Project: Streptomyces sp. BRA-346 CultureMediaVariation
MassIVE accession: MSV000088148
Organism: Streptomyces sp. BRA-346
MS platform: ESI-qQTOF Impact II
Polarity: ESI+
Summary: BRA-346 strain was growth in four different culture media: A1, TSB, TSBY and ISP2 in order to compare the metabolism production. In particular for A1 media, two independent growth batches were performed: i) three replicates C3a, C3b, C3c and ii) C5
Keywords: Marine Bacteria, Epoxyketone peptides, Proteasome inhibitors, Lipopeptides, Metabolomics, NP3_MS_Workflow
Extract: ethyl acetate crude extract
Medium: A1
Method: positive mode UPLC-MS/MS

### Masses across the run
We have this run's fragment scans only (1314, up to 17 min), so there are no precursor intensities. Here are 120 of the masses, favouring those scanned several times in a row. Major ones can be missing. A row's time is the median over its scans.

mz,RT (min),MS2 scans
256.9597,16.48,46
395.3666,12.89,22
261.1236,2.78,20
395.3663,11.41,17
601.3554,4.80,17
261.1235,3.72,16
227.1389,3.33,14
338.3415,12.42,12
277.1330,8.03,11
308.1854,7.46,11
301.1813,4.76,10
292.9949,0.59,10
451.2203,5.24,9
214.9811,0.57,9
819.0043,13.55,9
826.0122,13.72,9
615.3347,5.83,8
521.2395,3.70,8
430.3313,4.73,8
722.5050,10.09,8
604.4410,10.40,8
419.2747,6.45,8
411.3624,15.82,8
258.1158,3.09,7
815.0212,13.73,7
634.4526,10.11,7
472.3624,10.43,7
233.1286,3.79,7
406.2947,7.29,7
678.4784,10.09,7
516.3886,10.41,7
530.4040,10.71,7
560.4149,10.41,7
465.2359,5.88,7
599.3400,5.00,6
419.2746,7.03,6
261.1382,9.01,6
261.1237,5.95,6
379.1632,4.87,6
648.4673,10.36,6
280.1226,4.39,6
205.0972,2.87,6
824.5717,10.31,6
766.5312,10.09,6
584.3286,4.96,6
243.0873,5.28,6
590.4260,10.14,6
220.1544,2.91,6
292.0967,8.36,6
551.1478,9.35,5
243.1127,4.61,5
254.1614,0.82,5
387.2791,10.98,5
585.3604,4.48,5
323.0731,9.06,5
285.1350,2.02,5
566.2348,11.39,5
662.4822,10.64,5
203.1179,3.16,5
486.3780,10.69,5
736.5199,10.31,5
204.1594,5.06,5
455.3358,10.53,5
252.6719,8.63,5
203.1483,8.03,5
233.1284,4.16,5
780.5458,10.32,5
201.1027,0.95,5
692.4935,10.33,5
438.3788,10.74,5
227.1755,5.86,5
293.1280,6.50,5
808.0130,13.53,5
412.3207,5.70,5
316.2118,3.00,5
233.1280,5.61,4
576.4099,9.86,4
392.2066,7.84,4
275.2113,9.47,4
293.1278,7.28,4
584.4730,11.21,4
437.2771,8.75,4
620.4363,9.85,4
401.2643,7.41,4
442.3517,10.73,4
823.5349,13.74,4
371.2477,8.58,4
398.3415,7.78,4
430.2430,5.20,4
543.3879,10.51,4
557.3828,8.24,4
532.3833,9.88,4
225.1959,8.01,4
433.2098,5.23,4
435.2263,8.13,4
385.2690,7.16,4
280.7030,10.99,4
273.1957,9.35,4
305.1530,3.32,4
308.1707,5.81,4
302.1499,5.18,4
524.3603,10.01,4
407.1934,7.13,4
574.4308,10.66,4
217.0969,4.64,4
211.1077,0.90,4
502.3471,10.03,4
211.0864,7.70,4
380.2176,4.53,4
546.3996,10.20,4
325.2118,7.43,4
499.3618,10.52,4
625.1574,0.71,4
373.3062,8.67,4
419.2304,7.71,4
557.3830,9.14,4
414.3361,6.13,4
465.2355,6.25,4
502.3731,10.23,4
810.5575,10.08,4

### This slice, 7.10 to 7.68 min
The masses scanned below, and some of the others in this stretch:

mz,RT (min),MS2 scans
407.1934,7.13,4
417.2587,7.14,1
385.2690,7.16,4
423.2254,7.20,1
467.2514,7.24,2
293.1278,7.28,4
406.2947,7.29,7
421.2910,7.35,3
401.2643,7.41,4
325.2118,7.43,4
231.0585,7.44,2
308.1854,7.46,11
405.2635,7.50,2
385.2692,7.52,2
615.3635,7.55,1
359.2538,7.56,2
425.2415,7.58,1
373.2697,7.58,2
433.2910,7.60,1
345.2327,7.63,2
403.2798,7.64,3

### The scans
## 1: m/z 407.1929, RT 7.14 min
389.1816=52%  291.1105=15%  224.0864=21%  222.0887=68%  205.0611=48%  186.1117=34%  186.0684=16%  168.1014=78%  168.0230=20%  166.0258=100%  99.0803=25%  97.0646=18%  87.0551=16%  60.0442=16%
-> Precursor loses H2O to 389.1816. Tentative formulas, best first: C19H27N4O6+, score 0.50. Top candidate: [M+H]+ of C19H26N4O6. If C19H27N4O6+: assigned product ions: 389.1816 C19H25N4O5+, 224.0864 C6H14N3O6+, 205.0611 C10H9N2O3+, 186.1117 C9H16NO3+, 168.1014 C9H14NO2+, 99.0803 C6H11O+, 97.0646 C6H9O+, 87.0551 C3H7N2O+, 60.0442 C2H6NO+.

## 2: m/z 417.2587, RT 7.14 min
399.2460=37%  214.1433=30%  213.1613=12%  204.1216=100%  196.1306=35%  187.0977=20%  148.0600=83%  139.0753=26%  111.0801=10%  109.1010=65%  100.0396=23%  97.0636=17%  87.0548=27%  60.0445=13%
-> Ion C20H37N2O7+, likely [M+H]+ of C20H36N2O7; structure open. Confidence 0.94.
Peaks: m/z 60.0445 C2H6NO+ | m/z 87.0548 C3H7N2O+ | m/z 100.0396 C4H6NO2+ | m/z 109.1010 C8H13+ | m/z 111.0801 C7H11O+ | m/z 139.0753 C8H11O2+ | m/z 148.0600 C5H10NO4+ | m/z 214.1433 C11H20NO3+

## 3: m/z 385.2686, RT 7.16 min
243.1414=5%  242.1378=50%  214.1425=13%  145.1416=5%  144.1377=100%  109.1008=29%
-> Ion C20H37N2O5+, likely [M+H]+ of C20H36N2O5; structure open. Confidence 0.97. Class: Carboxylic acids and derivatives.
Peaks: m/z 109.1008 C8H13+ | m/z 144.1377 C8H18NO+ | m/z 214.1425 C11H20NO3+ | m/z 242.1378 C12H20NO4+

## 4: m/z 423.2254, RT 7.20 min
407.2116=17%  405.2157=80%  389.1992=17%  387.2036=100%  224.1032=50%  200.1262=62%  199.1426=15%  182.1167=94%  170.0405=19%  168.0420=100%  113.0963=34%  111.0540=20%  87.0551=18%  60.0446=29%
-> Comes out with scan 3, and together they fit one molecule, C20H36N2O5, as [M+H]+ there and [M+K]+ here. That would make the ion C20H36KN2O5+.
Peaks: m/z 60.0446 C2H6NO+ | m/z 87.0551 C3H7N2O+ | m/z 113.0963 C7H13O+ | m/z 168.0420 C6H11KNO2+ | m/z 182.1167 C10H16NO2+ | m/z 224.1032 C12H16O4+• | m/z 387.2036 C20H32KN2O3+ loss of 2 H2O | m/z 405.2157 C20H34KN2O4+ loss of H2O

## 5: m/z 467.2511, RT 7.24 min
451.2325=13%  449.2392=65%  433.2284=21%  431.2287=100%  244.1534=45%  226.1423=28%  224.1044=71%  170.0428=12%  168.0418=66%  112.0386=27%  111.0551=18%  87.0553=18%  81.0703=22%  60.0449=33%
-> Precursor loses H2O to 449.2392, 2 H2O to 431.2287. Fragments with one fitting formula: 112.0386 C5H6NO2+, 111.0551 C5H7N2O+, 87.0553 C3H7N2O+, 81.0703 C6H9+, 60.0449 C2H6NO+. Tentative formulas, best first: C22H35N4O7+, score 0.13.

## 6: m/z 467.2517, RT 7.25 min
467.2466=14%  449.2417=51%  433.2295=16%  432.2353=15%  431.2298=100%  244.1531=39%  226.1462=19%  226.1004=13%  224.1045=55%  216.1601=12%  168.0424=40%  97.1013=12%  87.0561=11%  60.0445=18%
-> Precursor loses H2O to 449.2417, 2 H2O to 431.2298. Fragments with one fitting formula: 97.1013 C7H13+, 87.0561 C3H7N2O+, 60.0445 C2H6NO+.

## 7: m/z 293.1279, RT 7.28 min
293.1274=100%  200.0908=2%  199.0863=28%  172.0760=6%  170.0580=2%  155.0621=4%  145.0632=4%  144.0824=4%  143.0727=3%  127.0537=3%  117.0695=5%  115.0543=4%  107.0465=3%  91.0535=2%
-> [M+H]+ of C18H16N2O2; a weak lead is 4-({5-[(4-hydroxyphenyl)methyl]pyrazin-2-yl}methyl)phenol, Oc1ccc(Cc2cnc(Cc3ccc(O)cc3)cn2)cc1 or something close to it. Confidence 0.52. Class: Phenols.
Ranked candidates for C18H16N2O2 [M+H]+: 4-({5-[(4-hydroxyphenyl)methyl]pyrazin-2-yl}methyl)phenol, Oc1ccc(Cc2cnc(Cc3ccc(O)cc3)cn2)cc1, p=0.33 | Lentzeacin C, Oc1ccc(Cc2cncc(Cc3ccc(O)cc3)n2)cc1, p=0.04 | other, p=0.63
Peaks: m/z 91.0535 C7H7+ | m/z 115.0543 C9H7+ | m/z 117.0695 C9H9+ | m/z 127.0537 C10H7+ | m/z 172.0760 C11H10NO+ | m/z 199.0863 C12H11N2O+ loss of C6H6O | m/z 293.1274 precursor

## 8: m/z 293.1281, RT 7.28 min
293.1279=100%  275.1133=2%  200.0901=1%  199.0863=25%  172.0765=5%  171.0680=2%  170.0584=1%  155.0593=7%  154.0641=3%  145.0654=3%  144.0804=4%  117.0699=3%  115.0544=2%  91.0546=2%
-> [M+H]+ of C18H16N2O2; a weak lead is 4-({5-[(4-hydroxyphenyl)methyl]pyrazin-2-yl}methyl)phenol, Oc1ccc(Cc2cnc(Cc3ccc(O)cc3)cn2)cc1 or something close to it. Confidence 0.52. Class: Phenols.
Ranked candidates for C18H16N2O2 [M+H]+: 4-({5-[(4-hydroxyphenyl)methyl]pyrazin-2-yl}methyl)phenol, Oc1ccc(Cc2cnc(Cc3ccc(O)cc3)cn2)cc1, p=0.32 | Lentzeacin C, Oc1ccc(Cc2cncc(Cc3ccc(O)cc3)n2)cc1, p=0.04 | other, p=0.64
Peaks: m/z 91.0546 C7H7+ | m/z 115.0544 C9H7+ | m/z 117.0699 C9H9+ | m/z 144.0804 C10H10N+ | m/z 145.0654 C10H9O+ | m/z 172.0765 C11H10NO+ | m/z 199.0863 C12H11N2O+ loss of C6H6O | m/z 293.1279 precursor

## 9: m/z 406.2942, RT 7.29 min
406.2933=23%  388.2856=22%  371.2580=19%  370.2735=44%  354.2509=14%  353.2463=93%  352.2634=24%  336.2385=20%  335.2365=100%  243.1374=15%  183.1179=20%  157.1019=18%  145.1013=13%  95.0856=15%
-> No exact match. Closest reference: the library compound, CC(CCC(=O)OCCN)C1CCC2C3C(O)CC4CC(O)CCC4(C)C3CC(=O)C12C ([M+H]+ 450.3214), shifted by -44.0262 (-C2H4O). Ion C24H40NO4+, neutral C24H39NO4. The formula is firmer than the structure.
Peaks: m/z 95.0856 C7H11+ | m/z 157.1019 C12H13+ | m/z 183.1179 C14H15+ | m/z 335.2365 C24H31O+ | m/z 352.2634 C24H34NO+ loss of 3 H2O | m/z 353.2463 C24H33O2+ loss of 2 H2O + NH3 | m/z 370.2735 C24H36NO2+ loss of 2 H2O | m/z 371.2580 C24H35O3+ loss of H2O + NH3 | m/z 388.2856 C24H38NO3+ loss of H2O | m/z 406.2933 precursor

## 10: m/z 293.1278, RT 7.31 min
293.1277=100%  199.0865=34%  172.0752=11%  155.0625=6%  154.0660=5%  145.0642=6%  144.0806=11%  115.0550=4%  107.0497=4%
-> [M+H]+ of C18H16N2O2; a weak lead is 4-({5-[(4-hydroxyphenyl)methyl]pyrazin-2-yl}methyl)phenol, Oc1ccc(Cc2cnc(Cc3ccc(O)cc3)cn2)cc1 or something close to it. Confidence 0.52.
Ranked candidates for C18H16N2O2 [M+H]+: 4-({5-[(4-hydroxyphenyl)methyl]pyrazin-2-yl}methyl)phenol, Oc1ccc(Cc2cnc(Cc3ccc(O)cc3)cn2)cc1, p=0.32 | Lentzeacin C, Oc1ccc(Cc2cncc(Cc3ccc(O)cc3)n2)cc1, p=0.04 | other, p=0.64
Peaks: m/z 107.0497 C7H7O+ | m/z 115.0550 C9H7+ | m/z 144.0806 C10H10N+ | m/z 145.0642 C10H9O+ | m/z 154.0660 C11H8N+ | m/z 172.0752 C11H10NO+ | m/z 199.0865 C12H11N2O+ loss of C6H6O | m/z 293.1277 precursor

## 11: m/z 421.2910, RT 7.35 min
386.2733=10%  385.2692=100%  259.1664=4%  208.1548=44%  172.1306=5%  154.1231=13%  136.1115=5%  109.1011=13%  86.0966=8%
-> Ion C20H41N2O7+, likely [M+H]+ of C20H40N2O7; structure open. Confidence 0.91.
Peaks: m/z 86.0966 C5H12N+ | m/z 109.1011 C8H13+ | m/z 136.1115 C9H14N+ | m/z 154.1231 C9H16NO+ | m/z 208.1548 C9H22NO4+ | m/z 259.1664 C12H23N2O4+ | m/z 385.2692 C20H37N2O5+ loss of 2 H2O

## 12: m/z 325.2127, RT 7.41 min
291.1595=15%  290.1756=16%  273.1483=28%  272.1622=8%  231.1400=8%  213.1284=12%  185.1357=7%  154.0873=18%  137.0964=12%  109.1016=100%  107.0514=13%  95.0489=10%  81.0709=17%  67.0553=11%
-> Best ion formula, uncertain: C17H29N2O4+. This ion alone may not settle the call. Confidence 0.90.
Peaks: m/z 95.0489 C6H7O+ | m/z 109.1016 C8H13+ | m/z 137.0964 C9H13O+ | m/z 213.1284 C15H17O+ | m/z 290.1756 C17H24NO3+ loss of H2O + NH3

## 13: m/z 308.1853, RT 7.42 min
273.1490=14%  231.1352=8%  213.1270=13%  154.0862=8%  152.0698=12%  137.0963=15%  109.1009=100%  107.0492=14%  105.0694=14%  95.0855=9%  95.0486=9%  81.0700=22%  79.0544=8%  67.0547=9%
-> Ion C17H26NO4+, likely [M+H]+ of C17H25NO4; structure open. Confidence 0.83.
Ranked candidates for C17H25NO4 [M+H]+: 9-Methylstreptimidone, CC=CC(C)=CC(C)C(=O)CC(O)CC1CC(=O)NC(=O)C1, p=0.24 | Antibiotic S 632-C, CC=CC(C)=CC(C)C(=O)CC1CC(CC(N)=O)CC(=O)O1, p=0.18 | other, p=0.58
Peaks: m/z 67.0547 C5H7+ | m/z 79.0544 C6H7+ | m/z 81.0700 C6H9+ | m/z 95.0486 C6H7O+ | m/z 95.0855 C7H11+ | m/z 105.0694 C8H9+ | m/z 107.0492 C7H7O+ | m/z 109.1009 C8H13+ | m/z 137.0963 C9H13O+ | m/z 152.0698 C8H10NO2+ | m/z 154.0862 C8H12NO2+ | m/z 213.1270 C15H17O+ | m/z 273.1490 C17H21O3+ loss of H2O + NH3

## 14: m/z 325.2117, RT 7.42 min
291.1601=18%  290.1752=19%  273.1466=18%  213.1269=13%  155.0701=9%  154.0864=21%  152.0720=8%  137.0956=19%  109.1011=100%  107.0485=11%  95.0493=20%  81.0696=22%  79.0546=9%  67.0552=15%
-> Comes out with scan 13, and together they fit one molecule, C17H25NO4, as [M+H]+ there and [M+NH4]+ here. The ion is then C17H29N2O4+.
Ranked candidates for C17H25NO4 [M+NH4]+: 9-Methylstreptimidone, CC=CC(C)=CC(C)C(=O)CC(O)CC1CC(=O)NC(=O)C1, p=0.28 | Antibiotic S 632-C, CC=CC(C)=CC(C)C(=O)CC1CC(CC(N)=O)CC(=O)O1, p=0.13 | C=CC(C)=CC(C)C(=O)C(C)C(O)CC1CC(=O)NC(=O)C1, p=0.05 | other, p=0.54
Peaks: m/z 67.0552 C5H7+ | m/z 79.0546 C6H7+ | m/z 81.0696 C6H9+ | m/z 95.0493 C6H7O+ | m/z 107.0485 C7H7O+ | m/z 109.1011 C8H13+ | m/z 137.0956 C9H13O+ | m/z 154.0864 C8H12NO2+ | m/z 155.0701 C8H11O3+ | m/z 213.1269 C15H17O+ | m/z 290.1752 C17H24NO3+ loss of H2O + NH3

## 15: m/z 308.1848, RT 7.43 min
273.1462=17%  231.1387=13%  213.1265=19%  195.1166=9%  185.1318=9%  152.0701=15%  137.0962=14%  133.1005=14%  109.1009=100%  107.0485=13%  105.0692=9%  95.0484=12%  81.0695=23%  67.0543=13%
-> Ion C17H26NO4+, likely [M+H]+ of C17H25NO4; structure open. Confidence 0.83.
Ranked candidates for C17H25NO4 [M+H]+: 9-Methylstreptimidone, CC=CC(C)=CC(C)C(=O)CC(O)CC1CC(=O)NC(=O)C1, p=0.24 | Antibiotic S 632-C, CC=CC(C)=CC(C)C(=O)CC1CC(CC(N)=O)CC(=O)O1, p=0.18 | other, p=0.58
Peaks: m/z 67.0543 C5H7+ | m/z 81.0695 C6H9+ | m/z 95.0484 C6H7O+ | m/z 105.0692 C8H9+ | m/z 107.0485 C7H7O+ | m/z 109.1009 C8H13+ | m/z 133.1005 C10H13+ | m/z 137.0962 C9H13O+ | m/z 152.0701 C8H10NO2+ | m/z 185.1318 C14H17+ | m/z 195.1166 C15H15+ | m/z 213.1265 C15H17O+ | m/z 231.1387 C15H19O2+ loss of C2H7NO2

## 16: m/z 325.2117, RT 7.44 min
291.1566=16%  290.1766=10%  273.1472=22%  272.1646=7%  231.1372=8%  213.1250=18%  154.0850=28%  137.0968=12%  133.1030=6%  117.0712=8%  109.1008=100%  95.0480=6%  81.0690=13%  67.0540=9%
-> Elutes with scan 13, and together they fit one molecule, C17H25NO4, as [M+H]+ there and [M+NH4]+ here. The ion is then C17H29N2O4+.
Ranked candidates for C17H25NO4 [M+NH4]+: 9-Methylstreptimidone, CC=CC(C)=CC(C)C(=O)CC(O)CC1CC(=O)NC(=O)C1, p=0.28 | Antibiotic S 632-C, CC=CC(C)=CC(C)C(=O)CC1CC(CC(N)=O)CC(=O)O1, p=0.13 | C=CC(C)=CC(C)C(=O)C(C)C(O)CC1CC(=O)NC(=O)C1, p=0.05 | other, p=0.54
Peaks: m/z 67.0540 C5H7+ | m/z 81.0690 C6H9+ | m/z 109.1008 C8H13+ | m/z 137.0968 C9H13O+ | m/z 231.1372 C15H19O2+ | m/z 272.1646 C17H22NO2+ loss of 2 H2O + NH3 | m/z 290.1766 C17H24NO3+ loss of H2O + NH3

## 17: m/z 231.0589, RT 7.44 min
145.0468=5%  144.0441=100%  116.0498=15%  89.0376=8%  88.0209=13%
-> Tentatively 3-(4,5-dihydro-1,3-thiazole-2-carbonyl)-1H-indole, O=C(C1=NCCS1)c1c[nH]c2ccccc12 (C12H10N2OS, [M+H]+). Confidence 0.56.
Ranked candidates for C12H10N2OS [M+H]+: 3-(4,5-dihydro-1,3-thiazole-2-carbonyl)-1H-indole, O=C(C1=NCCS1)c1c[nH]c2ccccc12, p=0.56 | other, p=0.44
Peaks: m/z 88.0209 C3H6NS+ | m/z 116.0498 C8H6N+ | m/z 144.0441 C9H6NO+ loss of C3H5NS

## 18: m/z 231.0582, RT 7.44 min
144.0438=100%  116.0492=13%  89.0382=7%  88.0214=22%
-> Tentatively 3-(4,5-dihydro-1,3-thiazole-2-carbonyl)-1H-indole, O=C(C1=NCCS1)c1c[nH]c2ccccc12 (C12H10N2OS, [M+H]+). Confidence 0.56.
Ranked candidates for C12H10N2OS [M+H]+: 3-(4,5-dihydro-1,3-thiazole-2-carbonyl)-1H-indole, O=C(C1=NCCS1)c1c[nH]c2ccccc12, p=0.56 | other, p=0.44
Peaks: m/z 88.0214 C3H6NS+ | m/z 89.0382 C7H5+ | m/z 116.0492 C8H6N+ | m/z 144.0438 C9H6NO+ loss of C3H5NS

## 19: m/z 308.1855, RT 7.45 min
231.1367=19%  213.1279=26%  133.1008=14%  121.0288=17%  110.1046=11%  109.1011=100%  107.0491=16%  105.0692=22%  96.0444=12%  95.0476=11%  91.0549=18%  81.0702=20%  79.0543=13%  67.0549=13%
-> Ion C17H26NO4+, likely [M+H]+ of C17H25NO4; structure open. Confidence 0.85.
Ranked candidates for C17H25NO4 [M+H]+: 9-Methylstreptimidone, CC=CC(C)=CC(C)C(=O)CC(O)CC1CC(=O)NC(=O)C1, p=0.24 | Antibiotic S 632-C, CC=CC(C)=CC(C)C(=O)CC1CC(CC(N)=O)CC(=O)O1, p=0.18 | other, p=0.58
Peaks: m/z 67.0549 C5H7+ | m/z 79.0543 C6H7+ | m/z 81.0702 C6H9+ | m/z 91.0549 C7H7+ | m/z 96.0444 C5H6NO+ | m/z 105.0692 C8H9+ | m/z 107.0491 C7H7O+ | m/z 109.1011 C8H13+ | m/z 121.0288 C7H5O2+ | m/z 133.1008 C10H13+ | m/z 213.1279 C15H17O+ | m/z 231.1367 C15H19O2+ loss of C2H7NO2

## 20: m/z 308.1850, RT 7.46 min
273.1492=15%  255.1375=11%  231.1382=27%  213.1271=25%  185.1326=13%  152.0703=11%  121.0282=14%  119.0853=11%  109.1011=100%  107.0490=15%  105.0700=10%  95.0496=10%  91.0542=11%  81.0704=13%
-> Composition C17H26NO4+; not identified further. Confidence 1.00.
Peaks: m/z 81.0704 C6H9+ | m/z 91.0542 C7H7+ | m/z 95.0496 C6H7O+ | m/z 105.0700 C8H9+ | m/z 107.0490 C7H7O+ | m/z 109.1011 C8H13+ | m/z 119.0853 C9H11+ | m/z 121.0282 C7H5O2+ | m/z 152.0703 C8H10NO2+ | m/z 185.1326 C14H17+ | m/z 213.1271 C15H17O+ | m/z 231.1382 C15H19O2+ loss of C2H7NO2 | m/z 255.1375 C17H19O2+ loss of 2 H2O + NH3 | m/z 273.1492 C17H21O3+ loss of H2O + NH3

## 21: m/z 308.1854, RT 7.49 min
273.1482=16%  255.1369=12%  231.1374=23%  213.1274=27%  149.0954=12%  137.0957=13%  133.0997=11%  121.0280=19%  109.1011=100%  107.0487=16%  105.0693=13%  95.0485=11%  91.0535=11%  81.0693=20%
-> Ion C17H26NO4+, likely [M+H]+ of C17H25NO4; structure open. Confidence 0.85.
Ranked candidates for C17H25NO4 [M+H]+: 9-Methylstreptimidone, CC=CC(C)=CC(C)C(=O)CC(O)CC1CC(=O)NC(=O)C1, p=0.24 | Antibiotic S 632-C, CC=CC(C)=CC(C)C(=O)CC1CC(CC(N)=O)CC(=O)O1, p=0.18 | other, p=0.58
Peaks: m/z 81.0693 C6H9+ | m/z 91.0535 C7H7+ | m/z 95.0485 C6H7O+ | m/z 105.0693 C8H9+ | m/z 107.0487 C7H7O+ | m/z 109.1011 C8H13+ | m/z 121.0280 C7H5O2+ | m/z 137.0957 C9H13O+ | m/z 149.0954 C10H13O+ | m/z 213.1274 C15H17O+ | m/z 231.1374 C15H19O2+ loss of C2H7NO2 | m/z 255.1369 C17H19O2+ loss of 2 H2O + NH3 | m/z 273.1482 C17H21O3+ loss of H2O + NH3

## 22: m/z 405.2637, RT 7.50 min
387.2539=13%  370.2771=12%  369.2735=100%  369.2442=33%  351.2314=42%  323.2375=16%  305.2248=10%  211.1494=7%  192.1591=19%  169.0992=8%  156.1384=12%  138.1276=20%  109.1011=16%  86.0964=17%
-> Precursor loses H2O to 387.2539, 2 H2O to 369.2442, 3 H2O to 351.2314. Fragments with one fitting formula: 138.1276 C9H16N+, 109.1011 C8H13+, 86.0964 C5H12N+.

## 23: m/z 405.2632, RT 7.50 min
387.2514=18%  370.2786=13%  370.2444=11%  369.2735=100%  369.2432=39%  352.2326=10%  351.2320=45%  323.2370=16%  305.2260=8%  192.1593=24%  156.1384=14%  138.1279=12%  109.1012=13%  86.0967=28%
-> Precursor loses H2O to 387.2514, 2 H2O to 369.2432, 3 H2O to 351.2320. Fragments with one fitting formula: 138.1279 C9H16N+, 109.1012 C8H13+, 86.0967 C5H12N+.

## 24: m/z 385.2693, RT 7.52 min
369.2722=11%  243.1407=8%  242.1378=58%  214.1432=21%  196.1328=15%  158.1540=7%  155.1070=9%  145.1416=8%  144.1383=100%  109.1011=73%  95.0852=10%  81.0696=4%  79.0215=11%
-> Ion C20H37N2O5+, likely [M+H]+ of C20H36N2O5; structure open. Confidence 0.95. Class: Carboxylic acids and derivatives.
Peaks: m/z 81.0696 C6H9+ | m/z 95.0852 C7H11+ | m/z 109.1011 C8H13+ | m/z 144.1383 C8H18NO+ | m/z 155.1070 C9H15O2+ | m/z 158.1540 C9H20NO+ | m/z 196.1328 C11H18NO2+ | m/z 214.1432 C11H20NO3+ | m/z 242.1378 C12H20NO4+

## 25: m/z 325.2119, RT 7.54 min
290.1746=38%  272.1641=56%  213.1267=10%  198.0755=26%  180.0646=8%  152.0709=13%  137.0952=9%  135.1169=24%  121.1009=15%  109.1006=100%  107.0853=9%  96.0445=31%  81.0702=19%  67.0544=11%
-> Comes out with scan 13, and the two masses fit one molecule, C17H25NO4, as [M+H]+ there and [M+NH4]+ here. That would make the ion C17H29N2O4+.
Peaks: m/z 67.0544 C5H7+ | m/z 81.0702 C6H9+ | m/z 96.0445 C5H6NO+ | m/z 107.0853 C8H11+ | m/z 109.1006 C8H13+ | m/z 121.1009 C9H13+ | m/z 135.1169 C10H15+ | m/z 137.0952 C9H13O+ | m/z 152.0709 C8H10NO2+ | m/z 180.0646 C9H10NO3+ | m/z 198.0755 C9H12NO4+ | m/z 213.1267 C15H17O+ | m/z 272.1641 C17H22NO2+ loss of 2 H2O + NH3 | m/z 290.1746 C17H24NO3+ loss of H2O + NH3

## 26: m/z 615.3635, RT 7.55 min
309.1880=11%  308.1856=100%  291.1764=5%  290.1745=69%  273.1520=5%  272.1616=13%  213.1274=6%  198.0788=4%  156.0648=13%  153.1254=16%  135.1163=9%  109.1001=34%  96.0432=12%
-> Appears at about the same time as scan 13, and together they fit one molecule, C17H25NO4, as [M+H]+ there and [2M+H]+ here. That would make the ion C34H51N2O8+.
Peaks: m/z 135.1163 C10H15+ | m/z 156.0648 C7H10NO3+ | m/z 213.1274 C15H17O+ | m/z 290.1745 C17H24NO3+ | m/z 308.1856 C17H26NO4+

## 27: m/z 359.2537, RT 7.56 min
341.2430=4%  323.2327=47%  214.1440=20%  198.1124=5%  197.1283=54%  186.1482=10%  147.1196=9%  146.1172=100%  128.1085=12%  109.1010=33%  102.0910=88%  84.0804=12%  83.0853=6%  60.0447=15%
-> Ion C18H35N2O5+, likely [M+H]+ of C18H34N2O5; structure open. Confidence 0.88.
Peaks: m/z 60.0447 C2H6NO+ | m/z 83.0853 C6H11+ | m/z 84.0804 C5H10N+ | m/z 102.0910 C5H12NO+ | m/z 109.1010 C8H13+ | m/z 146.1172 C7H16NO2+ | m/z 186.1482 C10H20NO2+ | m/z 197.1283 C10H17N2O2+ | m/z 198.1124 C10H16NO3+ | m/z 214.1440 C11H20NO3+ | m/z 323.2327 C18H31N2O3+ loss of 2 H2O | m/z 341.2430 C18H33N2O4+ loss of H2O

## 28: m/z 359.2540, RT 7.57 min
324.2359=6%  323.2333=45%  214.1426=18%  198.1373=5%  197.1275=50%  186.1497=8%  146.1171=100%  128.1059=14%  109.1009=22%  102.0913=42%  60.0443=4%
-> Ion C18H35N2O5+, likely [M+H]+ of C18H34N2O5; structure open. Confidence 0.88.
Peaks: m/z 60.0443 C2H6NO+ | m/z 102.0913 C5H12NO+ | m/z 109.1009 C8H13+ | m/z 146.1171 C7H16NO2+ | m/z 186.1497 C10H20NO2+ | m/z 197.1275 C10H17N2O2+ | m/z 214.1426 C11H20NO3+ | m/z 323.2333 C18H31N2O3+ loss of 2 H2O

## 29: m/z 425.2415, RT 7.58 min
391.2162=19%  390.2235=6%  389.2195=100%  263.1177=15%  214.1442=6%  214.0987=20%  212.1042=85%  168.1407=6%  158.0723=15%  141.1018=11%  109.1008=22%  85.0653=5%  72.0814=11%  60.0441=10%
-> Precursor loses 2 H2O to 389.2195. Fragments with one fitting formula: 109.1008 C8H13+, 85.0653 C5H9O+, 72.0814 C4H10N+, 60.0441 C2H6NO+.

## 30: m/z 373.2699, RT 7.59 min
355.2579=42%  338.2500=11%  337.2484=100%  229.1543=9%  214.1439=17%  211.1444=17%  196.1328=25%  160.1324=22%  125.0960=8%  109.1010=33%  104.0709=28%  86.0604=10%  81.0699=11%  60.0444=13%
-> Ion C19H37N2O5+, likely [M+H]+ of C19H36N2O5; structure open. Confidence 0.92.
Peaks: m/z 60.0444 C2H6NO+ | m/z 81.0699 C6H9+ | m/z 86.0604 C4H8NO+ | m/z 104.0709 C4H10NO2+ | m/z 109.1010 C8H13+ | m/z 125.0960 C8H13O+ | m/z 160.1324 C8H18NO2+ | m/z 196.1328 C11H18NO2+ | m/z 211.1444 C11H19N2O2+ | m/z 214.1439 C11H20NO3+ | m/z 229.1543 C11H21N2O3+ | m/z 337.2484 C19H33N2O3+ loss of 2 H2O | m/z 355.2579 C19H35N2O4+ loss of H2O

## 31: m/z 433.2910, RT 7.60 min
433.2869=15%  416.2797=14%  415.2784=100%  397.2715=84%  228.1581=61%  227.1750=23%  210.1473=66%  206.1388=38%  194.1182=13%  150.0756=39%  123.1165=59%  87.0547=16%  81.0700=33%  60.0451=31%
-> Composition C21H41N2O7+; not identified further. Confidence 0.92.
Peaks: m/z 60.0451 C2H6NO+ | m/z 81.0700 C6H9+ | m/z 87.0547 C3H7N2O+ | m/z 123.1165 C9H15+ | m/z 150.0756 C5H12NO4+ | m/z 194.1182 C11H16NO2+ | m/z 206.1388 C9H20NO4+ | m/z 227.1750 C12H23N2O2+ | m/z 228.1581 C12H22NO3+ | m/z 397.2715 C21H37N2O5+ loss of 2 H2O | m/z 415.2784 C21H39N2O6+ loss of H2O | m/z 433.2869 precursor

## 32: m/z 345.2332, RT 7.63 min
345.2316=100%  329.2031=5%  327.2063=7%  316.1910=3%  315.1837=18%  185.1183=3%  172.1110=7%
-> Composition C24H29N2+; not identified further. This scan alone may not settle the call. Confidence 0.96.
Peaks: m/z 315.1837 C22H23N2+ loss of C2H6 | m/z 329.2031 C23H25N2+ loss of CH4 | m/z 345.2316 precursor

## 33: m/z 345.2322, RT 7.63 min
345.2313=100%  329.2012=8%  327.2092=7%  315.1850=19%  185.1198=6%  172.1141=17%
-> Composition C24H29N2+; not identified further. Confidence 0.98.
Peaks: m/z 185.1198 C13H15N+• | m/z 315.1850 C22H23N2+ loss of C2H6 | m/z 329.2012 C23H25N2+ loss of CH4 | m/z 345.2313 precursor

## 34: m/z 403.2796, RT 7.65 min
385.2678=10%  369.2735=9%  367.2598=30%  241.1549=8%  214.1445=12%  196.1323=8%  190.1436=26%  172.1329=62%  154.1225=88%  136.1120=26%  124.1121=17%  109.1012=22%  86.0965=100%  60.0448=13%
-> Ion C20H39N2O6+, likely [M+H]+ of C20H38N2O6; structure open. Confidence 0.95.
Ranked candidates for C20H38N2O6 [M+H]+: CC(C)CCCCC(=O)NC(CO)C(=O)NC(CC(C)C)C(O)C1(CO)CO1 (in silico), p=0.09 | CC(C)CCCCC(=O)NC(CO)C(=O)NC(CC(C)C)C(=O)C(CO)CO, p=0.08 | other, p=0.83
Peaks: m/z 60.0448 C2H6NO+ | m/z 86.0965 C5H12N+ | m/z 109.1012 C8H13+ | m/z 124.1121 C8H14N+ | m/z 136.1120 C9H14N+ | m/z 154.1225 C9H16NO+ | m/z 172.1329 C9H18NO2+ | m/z 190.1436 C9H20NO3+ | m/z 196.1323 C11H18NO2+ | m/z 214.1445 C11H20NO3+ | m/z 241.1549 C12H21N2O3+ | m/z 367.2598 C20H35N2O4+ loss of 2 H2O | m/z 385.2678 C20H37N2O5+ loss of H2O

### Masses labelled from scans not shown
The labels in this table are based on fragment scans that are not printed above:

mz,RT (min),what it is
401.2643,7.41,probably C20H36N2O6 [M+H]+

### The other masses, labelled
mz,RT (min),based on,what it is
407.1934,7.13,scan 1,unknown
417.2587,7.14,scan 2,probably C20H36N2O7 [M+H]+
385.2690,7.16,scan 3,probably C20H36N2O5 [M+H]+
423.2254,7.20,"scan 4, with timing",probably [M+K]+ of the molecule that gives 385.2690 (C20H36N2O5)
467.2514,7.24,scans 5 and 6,unknown
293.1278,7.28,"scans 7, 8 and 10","tentatively 4-({5-[(4-hydroxyphenyl)methyl]pyrazin-2-yl}methyl)phenol or an isomer, C18H16N2O2 [M+H]+"
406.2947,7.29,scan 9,probably C24H39NO4 [M+H]+
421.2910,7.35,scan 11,probably C20H40N2O7 [M+H]+
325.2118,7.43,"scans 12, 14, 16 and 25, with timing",probably [M+NH4]+ of the molecule that gives 308.1854 (C17H25NO4)
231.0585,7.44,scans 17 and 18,"tentatively 3-(4,5-dihydro-1,3-thiazole-2-carbonyl)-1H-indole, C12H10N2OS [M+H]+"
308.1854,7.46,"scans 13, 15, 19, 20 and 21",probably C17H25NO4 [M+H]+
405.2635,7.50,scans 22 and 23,unknown
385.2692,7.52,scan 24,probably C20H36N2O5 [M+H]+
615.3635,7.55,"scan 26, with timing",probably [2M+H]+ of the molecule that gives 308.1854 (C17H25NO4)
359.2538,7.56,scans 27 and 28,probably C18H34N2O5 [M+H]+
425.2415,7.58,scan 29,unknown
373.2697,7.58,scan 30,probably C19H36N2O5 [M+H]+
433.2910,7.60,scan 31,C21H41N2O7+
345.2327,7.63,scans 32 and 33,probably C24H29N2+
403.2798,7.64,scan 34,probably C20H38N2O6 [M+H]+

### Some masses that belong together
- At 7.16 min, 2 masses probably come from one molecule, C20H36N2O5: 385.2690 [M+H]+ and 423.2254 [M+K]+.
- At 7.46 min, 3 masses probably come from one molecule, C17H25NO4: 308.1854 [M+H]+, 325.2118 [M+NH4]+ and 615.3635 [2M+H]+.